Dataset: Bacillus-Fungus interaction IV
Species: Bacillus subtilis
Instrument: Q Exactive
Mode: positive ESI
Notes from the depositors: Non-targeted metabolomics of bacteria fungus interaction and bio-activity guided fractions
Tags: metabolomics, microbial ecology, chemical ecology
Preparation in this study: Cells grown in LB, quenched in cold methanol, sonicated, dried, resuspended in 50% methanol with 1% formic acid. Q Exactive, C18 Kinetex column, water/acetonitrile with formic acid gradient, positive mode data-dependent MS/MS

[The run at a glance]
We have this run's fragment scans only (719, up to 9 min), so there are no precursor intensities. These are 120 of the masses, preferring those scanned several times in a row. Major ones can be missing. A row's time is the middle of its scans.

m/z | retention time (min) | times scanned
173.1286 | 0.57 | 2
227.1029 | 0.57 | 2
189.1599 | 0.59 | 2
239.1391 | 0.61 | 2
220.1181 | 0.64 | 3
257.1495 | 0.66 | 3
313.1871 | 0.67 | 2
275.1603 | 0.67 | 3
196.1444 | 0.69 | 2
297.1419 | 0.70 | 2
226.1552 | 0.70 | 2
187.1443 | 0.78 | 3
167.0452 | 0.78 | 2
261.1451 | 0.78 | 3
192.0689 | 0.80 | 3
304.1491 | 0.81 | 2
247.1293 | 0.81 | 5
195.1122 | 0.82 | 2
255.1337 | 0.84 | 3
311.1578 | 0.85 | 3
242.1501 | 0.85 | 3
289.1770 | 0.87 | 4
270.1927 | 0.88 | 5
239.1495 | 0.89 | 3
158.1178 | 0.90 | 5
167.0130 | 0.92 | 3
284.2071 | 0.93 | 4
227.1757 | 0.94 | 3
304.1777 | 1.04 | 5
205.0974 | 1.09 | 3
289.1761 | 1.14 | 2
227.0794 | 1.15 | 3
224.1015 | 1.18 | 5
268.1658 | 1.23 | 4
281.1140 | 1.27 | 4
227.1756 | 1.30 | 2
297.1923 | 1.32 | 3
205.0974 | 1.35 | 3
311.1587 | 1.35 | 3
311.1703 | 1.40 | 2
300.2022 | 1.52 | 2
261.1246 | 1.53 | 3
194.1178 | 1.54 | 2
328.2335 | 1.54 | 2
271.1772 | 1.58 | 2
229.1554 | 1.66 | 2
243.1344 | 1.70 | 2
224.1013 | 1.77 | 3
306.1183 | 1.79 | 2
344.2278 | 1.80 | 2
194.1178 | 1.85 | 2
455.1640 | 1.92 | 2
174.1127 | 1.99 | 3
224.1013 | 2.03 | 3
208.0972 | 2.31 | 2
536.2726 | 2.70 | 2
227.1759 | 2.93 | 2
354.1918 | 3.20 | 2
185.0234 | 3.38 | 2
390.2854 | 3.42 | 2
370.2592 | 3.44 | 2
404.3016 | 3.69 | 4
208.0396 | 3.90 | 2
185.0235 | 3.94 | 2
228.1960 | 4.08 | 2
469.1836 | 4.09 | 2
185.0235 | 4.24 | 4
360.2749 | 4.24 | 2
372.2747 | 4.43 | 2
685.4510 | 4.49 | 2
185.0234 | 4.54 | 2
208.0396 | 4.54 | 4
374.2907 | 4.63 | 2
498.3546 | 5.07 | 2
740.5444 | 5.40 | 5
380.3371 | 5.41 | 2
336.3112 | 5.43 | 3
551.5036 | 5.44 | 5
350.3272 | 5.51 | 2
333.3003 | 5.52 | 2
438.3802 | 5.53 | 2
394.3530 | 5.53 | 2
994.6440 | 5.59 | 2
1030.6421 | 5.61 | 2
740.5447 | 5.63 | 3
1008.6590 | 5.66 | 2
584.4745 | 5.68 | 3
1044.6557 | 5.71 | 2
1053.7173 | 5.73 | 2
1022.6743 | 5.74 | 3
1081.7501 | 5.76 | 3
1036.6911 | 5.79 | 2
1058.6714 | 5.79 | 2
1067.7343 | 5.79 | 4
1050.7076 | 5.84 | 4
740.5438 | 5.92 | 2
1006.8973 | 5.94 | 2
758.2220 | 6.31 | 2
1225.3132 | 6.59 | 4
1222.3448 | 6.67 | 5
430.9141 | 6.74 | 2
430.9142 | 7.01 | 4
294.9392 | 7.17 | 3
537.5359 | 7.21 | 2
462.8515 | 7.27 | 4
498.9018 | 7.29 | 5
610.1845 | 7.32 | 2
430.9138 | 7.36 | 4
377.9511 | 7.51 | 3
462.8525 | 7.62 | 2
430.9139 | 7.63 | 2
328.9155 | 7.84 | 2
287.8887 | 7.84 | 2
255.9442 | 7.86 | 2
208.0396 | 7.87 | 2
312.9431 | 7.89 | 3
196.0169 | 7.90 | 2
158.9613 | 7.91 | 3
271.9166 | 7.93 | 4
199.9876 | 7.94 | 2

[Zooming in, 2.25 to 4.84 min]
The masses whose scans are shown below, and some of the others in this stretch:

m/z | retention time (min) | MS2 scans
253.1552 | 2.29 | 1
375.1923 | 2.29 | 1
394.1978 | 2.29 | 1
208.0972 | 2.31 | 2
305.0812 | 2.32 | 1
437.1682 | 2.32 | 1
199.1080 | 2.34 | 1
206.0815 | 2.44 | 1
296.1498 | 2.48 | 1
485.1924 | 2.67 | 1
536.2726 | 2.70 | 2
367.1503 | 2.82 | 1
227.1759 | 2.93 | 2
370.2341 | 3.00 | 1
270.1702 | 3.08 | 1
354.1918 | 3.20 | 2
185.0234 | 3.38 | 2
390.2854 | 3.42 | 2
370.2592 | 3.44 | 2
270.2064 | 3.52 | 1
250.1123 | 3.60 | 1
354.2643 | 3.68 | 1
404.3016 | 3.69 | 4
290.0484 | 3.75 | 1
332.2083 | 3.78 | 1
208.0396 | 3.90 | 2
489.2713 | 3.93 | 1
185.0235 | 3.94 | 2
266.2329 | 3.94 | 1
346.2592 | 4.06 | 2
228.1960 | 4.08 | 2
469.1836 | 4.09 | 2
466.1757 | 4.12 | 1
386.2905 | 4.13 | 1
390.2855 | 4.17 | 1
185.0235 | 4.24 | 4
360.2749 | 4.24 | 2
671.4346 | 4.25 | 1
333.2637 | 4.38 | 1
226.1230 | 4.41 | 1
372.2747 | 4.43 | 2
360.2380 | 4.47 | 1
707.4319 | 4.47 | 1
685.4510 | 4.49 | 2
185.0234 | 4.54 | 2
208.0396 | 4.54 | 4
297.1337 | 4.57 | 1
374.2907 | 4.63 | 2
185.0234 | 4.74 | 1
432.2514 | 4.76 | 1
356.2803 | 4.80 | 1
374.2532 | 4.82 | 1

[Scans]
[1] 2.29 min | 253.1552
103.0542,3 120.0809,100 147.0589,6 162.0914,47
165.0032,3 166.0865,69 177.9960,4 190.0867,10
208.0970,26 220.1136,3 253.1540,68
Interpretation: Likely Phe-C4:0, CCCC(=O)NC(Cc1ccccc1)C(=O)O (C13H17NO3, [M+NH4]+). (p = 0.75).
Chance of each structure for C13H17NO3 [M+NH4]+: Phe-C4:0, CCCC(=O)NC(Cc1ccccc1)C(=O)O 0.75; not listed 0.25
Fragment ions: 253.1540 = C13H21N2O3+ (precursor); 208.0970 = C11H14NO3+ (C2H7N lost); 190.0867 = C11H12NO2+; 166.0865 = C9H12NO2+ from *NC(Cc1ccccc1)C(=O)O; 162.0914 = C10H12NO+ (C3H9NO2 lost); 120.0809 = C8H10N+ phenylalanine immonium

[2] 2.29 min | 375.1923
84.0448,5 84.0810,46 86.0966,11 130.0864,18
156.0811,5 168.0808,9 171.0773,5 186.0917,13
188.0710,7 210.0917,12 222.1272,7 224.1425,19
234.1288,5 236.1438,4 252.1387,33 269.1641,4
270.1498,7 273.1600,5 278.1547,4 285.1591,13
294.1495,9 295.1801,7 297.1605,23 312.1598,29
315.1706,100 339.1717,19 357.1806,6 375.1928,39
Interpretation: Ion C20H27N2O5+, likely [M+H]+ of C20H26N2O5; structure open. (p = 0.88).
Fragment ions: 375.1928 = C20H27N2O5+ (precursor); 357.1806 = C20H25N2O4+ (H2O lost); 339.1717 = C20H23N2O3+ (2 H2O lost); 315.1706 = C18H23N2O3+ (C2H4O2 lost); 312.1598 = C19H22NO3+ (CH5NO2 lost); 297.1605 = C18H21N2O2+ (C2H6O3 lost); 295.1801 = C19H23N2O+ (CH4O4 lost); 294.1495 = C19H20NO2+; 285.1591 = C17H21N2O2+ (C3H6O3 lost); 278.1547 = C19H20NO+; 273.1600 = C16H21N2O2+; 270.1498 = C17H20NO2+; 269.1641 = C17H21N2O+; 252.1387 = C17H18NO+; 236.1438 = C17H18N+; 234.1288 = C17H16N+; 224.1425 = C16H18N+; 222.1272 = C16H16N+; 210.0917 = C14H12NO+; 188.0710 = C11H10NO2+; 186.0917 = C12H12NO+; 171.0773 = C7H11N2O3+; 168.0808 = C12H10N+; 156.0811 = C11H10N+; 130.0864 = C6H12NO2+; 86.0966 = C5H12N+; 84.0810 = C5H10N+; 84.0448 = C4H6NO+

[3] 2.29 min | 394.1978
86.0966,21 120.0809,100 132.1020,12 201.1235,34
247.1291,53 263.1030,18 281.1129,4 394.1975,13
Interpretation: Ion C19H28N3O6+, likely [M+H]+ of C19H27N3O6; structure open. (p = 0.97). Class: Polypeptides.
Chance of each structure for C19H27N3O6 [M+H]+: Phe-Asp-Ile, CCC(C)C(NC(=O)C(CC(=O)O)NC(=O)C(N)Cc1ccccc1)C(=O)O 0.19; Phe-Asp-Leu, CC(C)CC(NC(=O)C(CC(=O)O)NC(=O)C(N)Cc1ccccc1)C(=O)O 0.13; not listed 0.68
Fragment ions: 394.1975 = C19H28N3O6+ (precursor); 263.1030 = C13H15N2O4+; 247.1291 = C10H19N2O5+; 201.1235 = C9H17N2O3+; 132.1020 = C6H14NO2+; 120.0809 = C8H10N+; 86.0966 = C5H12N+

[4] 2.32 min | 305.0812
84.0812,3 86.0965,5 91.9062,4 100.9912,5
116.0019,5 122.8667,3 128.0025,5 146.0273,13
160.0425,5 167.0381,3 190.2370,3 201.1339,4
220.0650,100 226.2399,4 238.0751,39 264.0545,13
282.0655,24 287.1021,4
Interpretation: No formula scored well. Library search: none.

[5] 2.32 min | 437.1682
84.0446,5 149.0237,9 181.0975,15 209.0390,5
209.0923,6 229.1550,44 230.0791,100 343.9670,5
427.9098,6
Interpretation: Likely N-acetylphenylalanine, CC(=O)NC(Cc1ccccc1)C(=O)O (C11H13NO3, [2M+Na]+). This ion alone may not settle the call. (p = 0.72).
Fragment ions: 230.0791 = C11H13NNaO3+; 229.1550 = C11H21N2O3+; 209.0923 = C10H13N2O3+; 181.0975 = C9H13N2O2+; 149.0237 = C8H5O3+; 84.0446 = C4H6NO+

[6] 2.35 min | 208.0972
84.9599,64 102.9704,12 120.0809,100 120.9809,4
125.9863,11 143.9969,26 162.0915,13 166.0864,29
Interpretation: Appears at about the same time as scan 5, and the two masses fit one molecule, C11H13NO3, as [2M+Na]+ there and [M+H]+ here. Best structure, with high confidence: N-acetylphenylalanine, CC(=O)NC(Cc1ccccc1)C(=O)O (C11H13NO3, [M+H]+). (p = 0.93). Class: Carboxylic acids and derivatives.
Chance of each structure for C11H13NO3 [M+H]+: N-acetylphenylalanine, CC(=O)NC(Cc1ccccc1)C(=O)O 0.93; not listed 0.07
Fragment ions: 166.0864 = C9H12NO2+ (C2H2O lost); 162.0915 = C10H12NO+ (CH2O2 lost); 120.0809 = C8H10N+ phenylalanine immonium

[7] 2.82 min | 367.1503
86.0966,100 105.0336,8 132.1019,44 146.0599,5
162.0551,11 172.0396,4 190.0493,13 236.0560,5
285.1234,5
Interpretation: Tentative composition C17H23N2O7+. (p = 0.77).
Chance of each structure for C17H22N2O7 [M+H]+: CC(C)CC(NC(=O)C(CC(=O)O)Cc1ccc([N+](=O)[O-])cc1)C(=O)O 0.13; CC(C)CC(NC(=O)NC(Cc1cccc(C(=O)O)c1)C(=O)O)C(=O)O 0.03; not listed 0.84
Fragment ions: 285.1234 = C16H17N2O3+; 236.0560 = C11H10NO5+; 190.0493 = C10H8NO3+; 162.0551 = C9H8NO2+; 146.0599 = C9H8NO+; 132.1019 = C6H14NO2+; 105.0336 = C7H5O+; 86.0966 = C5H12N+

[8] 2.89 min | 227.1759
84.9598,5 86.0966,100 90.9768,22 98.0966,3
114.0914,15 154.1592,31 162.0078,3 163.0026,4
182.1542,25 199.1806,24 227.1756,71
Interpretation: Ion C12H23N2O2+, likely [M+H]+ of C12H22N2O2; structure open. (p = 0.96). Class: Carboxylic acids and derivatives.
Chance of each structure for C12H22N2O2 [M+H]+: Cyclo(L-leucyl-leucyl), CC(C)CC1NC(=O)C(CC(C)C)NC1=O 0.51; Cyclo-(Leu-Ile), CCC(C)C1N=C(O)C(CC(C)C)N=C1O 0.04; not listed 0.45
Fragment ions: 227.1756 = C12H23N2O2+ (precursor); 199.1806 = C11H23N2O+ (CO lost); 182.1542 = C11H20NO+ (CH3NO lost); 154.1592 = C10H20N+ (C2H3NO2 lost); 114.0914 = C6H12NO+; 86.0966 = C5H12N+

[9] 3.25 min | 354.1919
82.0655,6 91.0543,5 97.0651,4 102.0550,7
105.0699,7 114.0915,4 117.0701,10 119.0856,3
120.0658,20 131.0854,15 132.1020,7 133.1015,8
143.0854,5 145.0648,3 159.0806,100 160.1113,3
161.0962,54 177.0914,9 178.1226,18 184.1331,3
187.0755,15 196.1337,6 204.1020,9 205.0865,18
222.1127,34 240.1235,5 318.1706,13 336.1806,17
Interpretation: Ion C18H28NO6+, likely [M+H]+ of C18H27NO6; structure open. (p = 0.76).
Fragment ions: 336.1806 = C18H26NO5+ (H2O lost); 318.1706 = C18H24NO4+ (2 H2O lost); 240.1235 = C12H18NO4+; 222.1127 = C12H16NO3+; 205.0865 = C12H13O3+; 204.1020 = C12H14NO2+; 196.1337 = C11H18NO2+; 187.0755 = C12H11O2+; 178.1226 = C11H16NO+; 177.0914 = C11H13O2+; 161.0962 = C11H13O+; 159.0806 = C11H11O+; 143.0854 = C11H11+; 133.1015 = C10H13+; 132.1020 = C6H14NO2+; 131.0854 = C10H11+; 120.0658 = C4H10NO3+; 117.0701 = C9H9+; 114.0915 = C6H12NO+; 105.0699 = C8H9+; 102.0550 = C4H8NO2+; 91.0543 = C7H7+; 82.0655 = C5H8N+

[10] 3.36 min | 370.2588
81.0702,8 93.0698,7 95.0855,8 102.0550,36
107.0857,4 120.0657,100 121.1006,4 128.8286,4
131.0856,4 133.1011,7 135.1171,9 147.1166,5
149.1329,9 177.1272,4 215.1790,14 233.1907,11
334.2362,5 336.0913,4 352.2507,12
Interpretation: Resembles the [M+H]+ spectrum of FA 16:1 amide of threonine (m/z 356.2795); the precursor differs by +O -H2. Likely C20H35NO5, observed as [M+H]+. Most simply CH2 oxidized to a carbonyl, position undetermined. The link is tentative.
Fragment ions: 233.1907 = C16H25O+; 177.1272 = C12H17O+; 149.1329 = C11H17+; 135.1171 = C10H15+; 121.1006 = C9H13+; 120.0657 = C4H10NO3+; 107.0857 = C8H11+; 102.0550 = C4H8NO2+; 95.0855 = C7H11+; 93.0698 = C7H9+; 81.0702 = C6H9+

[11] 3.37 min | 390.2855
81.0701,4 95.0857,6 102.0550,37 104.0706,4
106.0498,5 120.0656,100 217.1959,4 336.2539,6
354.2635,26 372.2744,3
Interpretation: Ion C20H40NO6+, likely [M+H]+ of C20H39NO6; structure open. (p = 0.93).
Fragment ions: 354.2635 = C20H36NO4+ (2 H2O lost); 336.2539 = C20H34NO3+ (3 H2O lost); 120.0656 = C4H10NO3+; 106.0498 = C3H8NO3+; 102.0550 = C4H8NO2+; 95.0857 = C7H11+

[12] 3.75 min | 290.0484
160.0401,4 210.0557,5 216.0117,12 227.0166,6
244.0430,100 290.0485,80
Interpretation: Ion C14H12NO4S+, likely [M+H]+ of C14H11NO4S; structure open. (p = 0.87).
Fragment ions: 290.0485 = C14H12NO4S+ (precursor); 244.0430 = C13H10NO2S+ (CH2O2 lost); 227.0166 = C13H7O2S+ (CH5NO2 lost); 216.0117 = C11H6NO2S+ (C3H6O2 lost); 210.0557 = C13H8NO2+ (CH4O2S lost)

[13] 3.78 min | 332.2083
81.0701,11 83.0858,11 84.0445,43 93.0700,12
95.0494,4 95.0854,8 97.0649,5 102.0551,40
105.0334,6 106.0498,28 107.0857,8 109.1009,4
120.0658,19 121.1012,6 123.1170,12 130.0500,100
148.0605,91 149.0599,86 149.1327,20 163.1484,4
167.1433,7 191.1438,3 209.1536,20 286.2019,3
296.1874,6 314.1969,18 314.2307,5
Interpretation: Ion C16H30NO6+, likely [M+H]+ of C16H29NO6; structure open. (p = 0.99). Class: Carboxylic acids and derivatives.
Chance of each structure for C16H29NO6 [M+H]+: 3-hydroxyundecanoyl glutamic acid, CCCCCCCCC(O)CC(=O)NC(CCC(=O)O)C(=O)O (in silico) 0.12; not listed 0.88
Fragment ions: 314.1969 = C16H28NO5+ (H2O lost); 296.1874 = C16H26NO4+ (2 H2O lost); 209.1536 = C13H21O2+; 167.1433 = C11H19O+; 163.1484 = C12H19+; 149.1327 = C11H17+; 149.0599 = C9H9O2+; 148.0605 = C5H10NO4+; 130.0500 = C5H8NO3+; 123.1170 = C9H15+; 121.1012 = C9H13+; 120.0658 = C4H10NO3+; 107.0857 = C8H11+; 106.0498 = C3H8NO3+; 105.0334 = C7H5O+; 102.0551 = C4H8NO2+; 97.0649 = C6H9O+; 95.0854 = C7H11+; 93.0700 = C7H9+; 84.0445 = C4H6NO+; 83.0858 = C6H11+; 81.0701 = C6H9+

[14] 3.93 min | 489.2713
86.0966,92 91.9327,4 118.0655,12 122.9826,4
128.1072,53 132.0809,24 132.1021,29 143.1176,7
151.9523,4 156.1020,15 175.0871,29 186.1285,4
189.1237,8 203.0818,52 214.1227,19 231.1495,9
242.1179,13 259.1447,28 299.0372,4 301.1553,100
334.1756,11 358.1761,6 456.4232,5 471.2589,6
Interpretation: Ion C25H37N4O6+, likely [M+H]+ of C25H36N4O6; structure open. (p = 0.95). Class: Polypeptides.
Fragment ions: 471.2589 = C25H35N4O5+ (H2O lost); 358.1761 = C19H24N3O4+; 334.1756 = C17H24N3O4+; 301.1553 = C17H21N2O3+; 259.1447 = C15H19N2O2+; 242.1179 = C15H16NO2+; 231.1495 = C14H19N2O+; 214.1227 = C14H16NO+; 203.0818 = C11H11N2O2+; 189.1237 = C8H17N2O3+; 186.1285 = C13H16N+; 175.0871 = C10H11N2O+; 156.1020 = C8H14NO2+; 143.1176 = C7H15N2O+; 132.1021 = C6H14NO2+; 132.0809 = C9H10N+; 128.1072 = C7H14NO+; 118.0655 = C8H8N+; 86.0966 = C5H12N+

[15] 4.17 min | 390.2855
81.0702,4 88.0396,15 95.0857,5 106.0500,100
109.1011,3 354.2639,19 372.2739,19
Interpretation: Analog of Ser-C17:0 (CCCCCCCCCCCCCCCCC(=O)NC(CO)C(=O)O); mass difference +31.9898, +O2. Formula C20H39NO6, [M+H]+. Likely change: two more oxygens. The scaffold is a hypothesis.
Fragment ions: 372.2739 = C20H38NO5+ (H2O lost); 109.1011 = C8H13+; 106.0500 = C3H8NO3+; 95.0857 = C7H11+; 88.0396 = C3H6NO2+; 81.0702 = C6H9+

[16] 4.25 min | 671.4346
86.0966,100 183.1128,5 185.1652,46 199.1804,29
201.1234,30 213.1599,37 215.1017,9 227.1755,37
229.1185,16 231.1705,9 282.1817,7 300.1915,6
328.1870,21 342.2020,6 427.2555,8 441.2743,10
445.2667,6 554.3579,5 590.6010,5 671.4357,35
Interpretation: Ion C32H59N6O9+, likely [M+H]+ of C32H58N6O9; structure open. (p = 0.99). Class: Polypeptides.
Fragment ions: 671.4357 = C32H59N6O9+ (precursor); 445.2667 = C20H37N4O7+; 441.2743 = C23H39NO7+•; 427.2555 = C20H35N4O6+; 342.2020 = C16H28N3O5+; 328.1870 = C15H26N3O5+; 300.1915 = C14H26N3O4+; 282.1817 = C14H24N3O3+; 231.1705 = C11H23N2O3+; 229.1185 = C10H17N2O4+; 227.1755 = C12H23N2O2+; 213.1599 = C11H21N2O2+; 201.1234 = C9H17N2O3+; 199.1804 = C11H23N2O+; 185.1652 = C10H21N2O+; 183.1128 = C9H15N2O2+; 86.0966 = C5H12N+

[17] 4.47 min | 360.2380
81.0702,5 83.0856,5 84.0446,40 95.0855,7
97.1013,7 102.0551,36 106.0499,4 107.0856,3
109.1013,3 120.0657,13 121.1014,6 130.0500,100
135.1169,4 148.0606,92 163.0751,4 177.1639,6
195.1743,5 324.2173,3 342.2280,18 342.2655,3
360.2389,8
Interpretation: Ion C18H34NO6+, likely [M+H]+ of C18H33NO6; structure open. (p = 0.99). Class: Carboxylic acids and derivatives.
Chance of each structure for C18H33NO6 [M+H]+: 3-hydroxytridecanoyl glutamic acid, CCCCCCCCCCC(O)CC(=O)NC(CCC(=O)O)C(=O)O (in silico) 0.12; not listed 0.88
Fragment ions: 360.2389 = C18H34NO6+ (precursor); 342.2280 = C18H32NO5+ (H2O lost); 195.1743 = C13H23O+; 177.1639 = C13H21+; 148.0606 = C5H10NO4+; 135.1169 = C10H15+; 130.0500 = C5H8NO3+; 121.1014 = C9H13+; 120.0657 = C4H10NO3+; 106.0499 = C3H8NO3+; 102.0551 = C4H8NO2+; 97.1013 = C7H13+; 95.0855 = C7H11+; 84.0446 = C4H6NO+; 83.0856 = C6H11+; 81.0702 = C6H9+

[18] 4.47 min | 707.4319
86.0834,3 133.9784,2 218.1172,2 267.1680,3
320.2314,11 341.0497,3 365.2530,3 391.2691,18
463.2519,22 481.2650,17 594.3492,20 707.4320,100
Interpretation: Ion C33H60N6NaO9+, likely [M+Na]+ of C33H60N6O9; structure open. (p = 0.96).
Fragment ions: 707.4320 = C33H60N6NaO9+ (precursor); 320.2314 = C16H31N3NaO2+; 267.1680 = C12H24N2NaO3+; 218.1172 = C13H16NO2+

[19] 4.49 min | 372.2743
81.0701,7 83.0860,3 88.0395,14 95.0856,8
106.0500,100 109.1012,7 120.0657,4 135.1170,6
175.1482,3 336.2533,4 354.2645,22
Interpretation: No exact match. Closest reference: FA 17:1 amide of serine ([M+H]+ 356.2795), shifted by +15.9949 (+O). That gives C20H37NO5 ([M+H]+). Suggests an extra oxygen (hydroxylated or oxidized form). Treat the relationship as a lead only.
Fragment ions: 354.2645 = C20H36NO4+ (H2O lost); 135.1170 = C10H15+; 109.1012 = C8H13+; 106.0500 = C3H8NO3+; 95.0856 = C7H11+; 88.0395 = C3H6NO2+; 83.0860 = C6H11+; 81.0701 = C6H9+

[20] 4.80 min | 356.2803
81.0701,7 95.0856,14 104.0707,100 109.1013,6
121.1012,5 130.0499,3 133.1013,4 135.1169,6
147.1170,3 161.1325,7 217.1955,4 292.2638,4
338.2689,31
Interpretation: Ion C20H38NO4+, likely [M+H]+ of C20H37NO4; structure open. (p = 0.98). Class: Carboxylic acids and derivatives.
Fragment ions: 338.2689 = C20H36NO3+ (H2O lost); 161.1325 = C12H17+; 135.1169 = C10H15+; 121.1012 = C9H13+; 109.1013 = C8H13+; 104.0707 = C4H10NO2+; 95.0856 = C7H11+; 81.0701 = C6H9+

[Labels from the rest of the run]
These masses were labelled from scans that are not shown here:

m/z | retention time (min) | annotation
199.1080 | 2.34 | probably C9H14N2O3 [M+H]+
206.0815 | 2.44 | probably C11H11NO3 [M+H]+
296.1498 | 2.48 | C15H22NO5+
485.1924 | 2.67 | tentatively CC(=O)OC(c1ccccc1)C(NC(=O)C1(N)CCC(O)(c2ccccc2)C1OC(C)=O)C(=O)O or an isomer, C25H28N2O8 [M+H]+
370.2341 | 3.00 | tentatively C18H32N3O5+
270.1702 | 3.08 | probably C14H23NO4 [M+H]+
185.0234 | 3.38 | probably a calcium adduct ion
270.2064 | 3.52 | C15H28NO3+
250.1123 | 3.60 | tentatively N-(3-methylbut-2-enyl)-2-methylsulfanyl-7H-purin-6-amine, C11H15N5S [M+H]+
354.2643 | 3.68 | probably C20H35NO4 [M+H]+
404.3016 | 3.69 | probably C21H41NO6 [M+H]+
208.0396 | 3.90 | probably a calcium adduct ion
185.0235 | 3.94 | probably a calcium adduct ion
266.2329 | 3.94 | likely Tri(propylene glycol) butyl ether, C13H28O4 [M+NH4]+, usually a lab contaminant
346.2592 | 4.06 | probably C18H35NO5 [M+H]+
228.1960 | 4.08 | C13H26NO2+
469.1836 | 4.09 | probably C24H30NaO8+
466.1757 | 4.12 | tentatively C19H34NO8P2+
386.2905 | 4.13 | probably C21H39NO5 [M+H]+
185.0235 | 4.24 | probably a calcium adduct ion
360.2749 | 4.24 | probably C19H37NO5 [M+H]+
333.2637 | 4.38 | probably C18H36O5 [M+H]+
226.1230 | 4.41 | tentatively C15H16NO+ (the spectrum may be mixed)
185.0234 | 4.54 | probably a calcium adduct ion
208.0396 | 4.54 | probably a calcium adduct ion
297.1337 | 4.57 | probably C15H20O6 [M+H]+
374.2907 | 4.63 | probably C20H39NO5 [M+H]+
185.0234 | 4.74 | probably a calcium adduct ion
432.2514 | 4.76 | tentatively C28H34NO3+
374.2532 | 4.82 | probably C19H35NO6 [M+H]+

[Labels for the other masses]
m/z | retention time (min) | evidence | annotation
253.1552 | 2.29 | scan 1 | likely Phe-C4:0, C13H17NO3 [M+NH4]+
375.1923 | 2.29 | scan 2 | probably C20H26N2O5 [M+H]+
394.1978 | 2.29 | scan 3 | probably C19H27N3O6 [M+H]+
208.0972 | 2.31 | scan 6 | N-acetylphenylalanine, C11H13NO3 [M+H]+
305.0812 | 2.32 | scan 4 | unknown
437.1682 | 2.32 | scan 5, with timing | probably [2M+Na]+ of the molecule that gives 208.0972 (N-acetylphenylalanine)
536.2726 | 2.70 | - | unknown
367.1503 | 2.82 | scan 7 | tentatively C17H23N2O7+
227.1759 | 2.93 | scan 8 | probably C12H22N2O2 [M+H]+
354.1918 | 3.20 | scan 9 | probably C18H27NO6 [M+H]+
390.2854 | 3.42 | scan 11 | probably C20H39NO6 [M+H]+
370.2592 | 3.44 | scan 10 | probably C20H35NO5 [M+H]+
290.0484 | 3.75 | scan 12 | probably C14H11NO4S [M+H]+
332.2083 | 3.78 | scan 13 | probably C16H29NO6 [M+H]+
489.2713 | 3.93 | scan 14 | probably C25H36N4O6 [M+H]+
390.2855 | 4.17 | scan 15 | probably C20H39NO6 [M+H]+
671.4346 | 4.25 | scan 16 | probably C32H58N6O9 [M+H]+
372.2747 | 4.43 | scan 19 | probably C20H37NO5 [M+H]+
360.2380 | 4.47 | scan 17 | probably C18H33NO6 [M+H]+
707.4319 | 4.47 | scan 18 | probably C33H60N6O9 [M+Na]+
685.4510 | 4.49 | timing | probably [M+H]+ of the molecule that gives 707.4319 (C33H60N6O9)
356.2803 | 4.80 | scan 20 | probably C20H37NO4 [M+H]+

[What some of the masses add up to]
- At 2.31 min, 2 masses probably come from one molecule, N-acetylphenylalanine (C11H13NO3): 208.0972 [M+H]+ and 437.1682 [2M+Na]+.
- At 4.47 min, 2 masses probably come from one molecule, C33H60N6O9: 707.4319 [M+Na]+ and 685.4510 [M+H]+.